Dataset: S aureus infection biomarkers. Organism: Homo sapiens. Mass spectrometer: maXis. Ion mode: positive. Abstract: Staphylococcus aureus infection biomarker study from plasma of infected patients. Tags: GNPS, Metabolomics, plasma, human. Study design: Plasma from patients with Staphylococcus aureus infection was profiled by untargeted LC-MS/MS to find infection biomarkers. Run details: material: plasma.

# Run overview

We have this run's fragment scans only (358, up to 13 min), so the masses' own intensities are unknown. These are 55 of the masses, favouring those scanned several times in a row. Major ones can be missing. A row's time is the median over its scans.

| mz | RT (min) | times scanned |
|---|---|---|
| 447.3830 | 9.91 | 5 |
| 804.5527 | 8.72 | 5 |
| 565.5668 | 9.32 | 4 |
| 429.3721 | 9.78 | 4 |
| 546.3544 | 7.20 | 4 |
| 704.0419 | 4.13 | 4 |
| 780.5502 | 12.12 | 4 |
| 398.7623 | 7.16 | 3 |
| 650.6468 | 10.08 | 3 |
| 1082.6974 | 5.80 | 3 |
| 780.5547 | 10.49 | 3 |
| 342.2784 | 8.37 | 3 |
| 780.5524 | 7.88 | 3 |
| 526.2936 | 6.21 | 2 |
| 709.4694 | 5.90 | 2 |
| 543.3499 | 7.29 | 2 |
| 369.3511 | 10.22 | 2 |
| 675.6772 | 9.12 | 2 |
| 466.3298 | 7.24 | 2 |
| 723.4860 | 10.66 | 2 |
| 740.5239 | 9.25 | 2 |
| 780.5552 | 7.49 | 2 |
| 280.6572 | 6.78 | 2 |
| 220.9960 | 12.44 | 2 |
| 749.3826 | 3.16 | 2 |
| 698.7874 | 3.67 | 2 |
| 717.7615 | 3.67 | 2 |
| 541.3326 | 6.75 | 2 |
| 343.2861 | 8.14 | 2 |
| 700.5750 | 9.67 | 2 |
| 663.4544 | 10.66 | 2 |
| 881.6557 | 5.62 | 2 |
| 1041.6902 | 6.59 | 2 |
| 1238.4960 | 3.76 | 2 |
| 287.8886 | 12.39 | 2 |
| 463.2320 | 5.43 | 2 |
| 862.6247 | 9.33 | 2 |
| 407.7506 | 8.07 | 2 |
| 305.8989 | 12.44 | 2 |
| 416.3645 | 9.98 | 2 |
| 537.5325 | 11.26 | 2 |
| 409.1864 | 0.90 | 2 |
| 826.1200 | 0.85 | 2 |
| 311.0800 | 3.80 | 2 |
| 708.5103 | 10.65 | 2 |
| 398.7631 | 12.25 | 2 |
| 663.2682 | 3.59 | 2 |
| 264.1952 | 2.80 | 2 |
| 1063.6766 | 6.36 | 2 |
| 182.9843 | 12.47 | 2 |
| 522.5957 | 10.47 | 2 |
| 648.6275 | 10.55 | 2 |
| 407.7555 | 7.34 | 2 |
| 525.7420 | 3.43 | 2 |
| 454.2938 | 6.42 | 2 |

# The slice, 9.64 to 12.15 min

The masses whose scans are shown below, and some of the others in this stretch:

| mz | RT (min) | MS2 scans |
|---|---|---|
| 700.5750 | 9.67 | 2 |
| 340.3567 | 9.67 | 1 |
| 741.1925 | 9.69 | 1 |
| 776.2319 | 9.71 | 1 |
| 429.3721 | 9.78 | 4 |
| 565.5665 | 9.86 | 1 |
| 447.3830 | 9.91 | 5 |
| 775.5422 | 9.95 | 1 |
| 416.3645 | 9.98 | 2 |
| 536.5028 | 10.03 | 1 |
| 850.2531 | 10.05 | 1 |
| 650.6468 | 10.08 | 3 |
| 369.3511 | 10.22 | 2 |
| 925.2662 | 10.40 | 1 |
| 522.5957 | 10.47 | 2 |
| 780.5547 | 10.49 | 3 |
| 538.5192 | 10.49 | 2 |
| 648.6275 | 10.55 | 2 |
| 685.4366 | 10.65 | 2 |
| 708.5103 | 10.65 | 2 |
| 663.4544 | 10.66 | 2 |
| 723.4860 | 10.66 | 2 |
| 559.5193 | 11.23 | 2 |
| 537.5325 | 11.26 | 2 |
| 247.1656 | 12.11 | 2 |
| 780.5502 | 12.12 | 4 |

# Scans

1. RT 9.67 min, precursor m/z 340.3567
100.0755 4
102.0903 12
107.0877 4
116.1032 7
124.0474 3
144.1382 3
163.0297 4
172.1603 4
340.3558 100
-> Best ion formula, uncertain: C22H46NO+.

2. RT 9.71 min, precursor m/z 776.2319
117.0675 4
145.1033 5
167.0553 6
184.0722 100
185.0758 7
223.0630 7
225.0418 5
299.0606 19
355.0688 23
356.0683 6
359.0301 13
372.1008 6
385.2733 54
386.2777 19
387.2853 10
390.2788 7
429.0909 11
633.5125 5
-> Reads as siloxane background ion. This scan alone may not settle the call. Estimated probability 0.93.

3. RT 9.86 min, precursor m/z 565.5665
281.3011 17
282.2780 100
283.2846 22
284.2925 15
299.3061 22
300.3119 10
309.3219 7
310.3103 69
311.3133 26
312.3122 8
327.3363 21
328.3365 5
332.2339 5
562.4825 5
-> [M+H]+ of C36H72N2O2; probably N-[2-(hexadecanoylamino)ethyl]octadecanamide, CCCCCCCCCCCCCCCCCC(=O)NCCNC(=O)CCCCCCCCCCCCCCC or a near isomer. Estimated probability 0.71.
Peak assignments: 282.2780 C18H36NO+ | 284.2925 C18H38NO+ | 299.3061 C18H39N2O+ | 310.3103 C20H40NO+ | 327.3363 C20H43N2O+

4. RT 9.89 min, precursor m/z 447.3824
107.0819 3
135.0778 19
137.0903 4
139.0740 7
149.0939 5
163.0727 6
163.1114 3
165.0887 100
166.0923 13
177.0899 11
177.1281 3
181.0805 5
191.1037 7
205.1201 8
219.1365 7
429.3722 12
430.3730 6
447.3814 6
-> Ion C29H51O3+, likely [M+H]+ of C29H50O3; structure open. Estimated probability 0.84.
Structure candidates for C29H50O3 [M+H]+, most likely first: Tocopherylquinone, CC1=C(C)C(=O)C(CCC(C)(O)CCCC(C)CCCC(C)CCCC(C)C)=C(C)C1=O, p=0.50 | CC1=C(C)C(=O)C2(CCC(C)CCCC(C)CCCC(C)CCCC(C)C)OC2(C)C1=O, p=0.06 | CC1=C(C)C2=C(CCC(C)(CCCC(C)CCCC(C)CCCC(C)C)O2)C(C)(O)C1=O, p=0.06 | Cc1c(O)c(C)c2c(c1CO)OC(C)(CCCC(C)CCCC(C)CCCC(C)C)CC2, p=0.05 | CC1=C(C)C(C)(O)C(=O)C2=C1OC(C)(CCCC(C)CCCC(C)CCCC(C)C)CC2, p=0.04 | not listed, p=0.29
Peak assignments: 139.0740 C8H11O2+ | 165.0887 C10H13O2+ | 177.0899 C11H13O2+ | 205.1201 C13H17O2+ | 219.1365 C14H19O2+ | 429.3722 C29H49O2+ loss of H2O | 447.3814 C29H51O3+ precursor

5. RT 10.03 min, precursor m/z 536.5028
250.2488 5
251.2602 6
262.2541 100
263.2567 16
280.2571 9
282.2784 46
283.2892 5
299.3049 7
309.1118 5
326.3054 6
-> A weak lead: Cer 34:2;O2, C34H65NO3, [M+H]+. Estimated probability 0.52.
Peak assignments: 262.2541 C18H32N+ | 282.2784 C18H36NO+ | 326.3054 C20H40NO2+

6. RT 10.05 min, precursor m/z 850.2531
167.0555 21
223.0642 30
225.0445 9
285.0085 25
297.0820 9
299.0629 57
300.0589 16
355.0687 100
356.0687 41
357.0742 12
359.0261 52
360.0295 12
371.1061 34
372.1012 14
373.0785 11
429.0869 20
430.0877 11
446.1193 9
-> Reads as siloxane background ion. Estimated probability 0.95.

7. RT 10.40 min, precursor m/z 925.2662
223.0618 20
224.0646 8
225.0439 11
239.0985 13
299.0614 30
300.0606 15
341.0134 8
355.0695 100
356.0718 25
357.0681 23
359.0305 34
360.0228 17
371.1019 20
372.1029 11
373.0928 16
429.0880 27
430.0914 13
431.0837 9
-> Reads as siloxane background ion. Estimated probability 0.95.

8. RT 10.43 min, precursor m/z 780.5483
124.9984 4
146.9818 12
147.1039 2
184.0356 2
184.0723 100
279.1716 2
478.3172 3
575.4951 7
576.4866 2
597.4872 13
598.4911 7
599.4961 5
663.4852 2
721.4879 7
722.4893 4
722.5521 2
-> Best ion formula, uncertain: C42H80NNaO8P+. Estimated probability 0.62.
Peak assignments: 146.9818 C2H5NaO4P+

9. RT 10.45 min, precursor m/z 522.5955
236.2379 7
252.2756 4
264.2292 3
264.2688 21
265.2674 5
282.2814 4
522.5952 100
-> Best ion formula, uncertain: C36H76N+.

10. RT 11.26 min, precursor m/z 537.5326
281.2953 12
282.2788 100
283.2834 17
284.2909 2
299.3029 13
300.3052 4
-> Tentatively N-[2-(hexadecanoylamino)ethyl]hexadecanamide, CCCCCCCCCCCCCCCC(=O)NCCNC(=O)CCCCCCCCCCCCCCC or a related isomer (C34H68N2O2, [M+H]+). Estimated probability 0.68.
Peak assignments: 281.2953 C18H37N2+ | 282.2788 C18H36NO+ | 299.3029 C18H39N2O+

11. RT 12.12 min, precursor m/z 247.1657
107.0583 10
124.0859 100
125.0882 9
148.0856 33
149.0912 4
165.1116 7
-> Best ion formula, uncertain: C12H19N6+. Estimated probability 0.74.
Peak assignments: 124.0859 C6H10N3+ | 148.0856 C8H10N3+ loss of C4H9N3 | 165.1116 C8H13N4+ loss of C4H6N2

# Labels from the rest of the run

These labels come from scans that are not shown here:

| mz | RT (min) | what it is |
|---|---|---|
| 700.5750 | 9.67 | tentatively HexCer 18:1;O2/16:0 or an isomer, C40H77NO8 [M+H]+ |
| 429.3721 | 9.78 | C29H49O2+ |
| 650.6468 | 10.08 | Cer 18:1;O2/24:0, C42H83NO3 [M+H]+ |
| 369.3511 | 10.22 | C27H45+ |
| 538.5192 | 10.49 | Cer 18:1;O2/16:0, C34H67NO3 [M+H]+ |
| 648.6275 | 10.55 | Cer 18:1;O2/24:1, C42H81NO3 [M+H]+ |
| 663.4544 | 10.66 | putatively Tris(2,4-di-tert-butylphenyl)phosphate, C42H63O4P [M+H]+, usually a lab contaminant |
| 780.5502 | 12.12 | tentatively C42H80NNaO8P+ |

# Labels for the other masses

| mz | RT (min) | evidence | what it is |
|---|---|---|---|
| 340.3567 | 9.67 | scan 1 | tentatively C22H46NO+ |
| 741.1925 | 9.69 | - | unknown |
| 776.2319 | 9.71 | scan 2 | probably a siloxane background ion |
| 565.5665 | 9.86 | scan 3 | likely N-[2-(hexadecanoylamino)ethyl]octadecanamide or an isomer, C36H72N2O2 [M+H]+, usually a lab contaminant |
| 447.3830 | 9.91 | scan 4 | probably C29H50O3 [M+H]+ |
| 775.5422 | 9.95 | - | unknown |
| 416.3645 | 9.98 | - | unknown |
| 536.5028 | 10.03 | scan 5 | tentatively Cer 34:2;O2, C34H65NO3 [M+H]+ |
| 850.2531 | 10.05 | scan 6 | probably a siloxane background ion |
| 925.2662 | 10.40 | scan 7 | probably a siloxane background ion |
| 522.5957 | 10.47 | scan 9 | tentatively C36H76N+ |
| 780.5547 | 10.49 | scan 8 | tentatively C42H80NNaO8P+ |
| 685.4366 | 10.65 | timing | probably [M+Na]+ of the molecule that gives 663.4544 (putatively Tris(2,4-di-tert-butylphenyl)phosphate), usually a lab contaminant |
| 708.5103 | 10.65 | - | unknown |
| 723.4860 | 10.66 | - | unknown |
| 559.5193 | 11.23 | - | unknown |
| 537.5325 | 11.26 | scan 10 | tentatively N-[2-(hexadecanoylamino)ethyl]hexadecanamide or an isomer, C34H68N2O2 [M+H]+, usually a lab contaminant |
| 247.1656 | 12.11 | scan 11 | tentatively C12H19N6+ |

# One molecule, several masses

- At 10.66 min, 2 masses probably come from one molecule, putatively Tris(2,4-di-tert-butylphenyl)phosphate (C42H63O4P), usually a lab contaminant: 663.4544 [M+H]+ and 685.4366 [M+Na]+.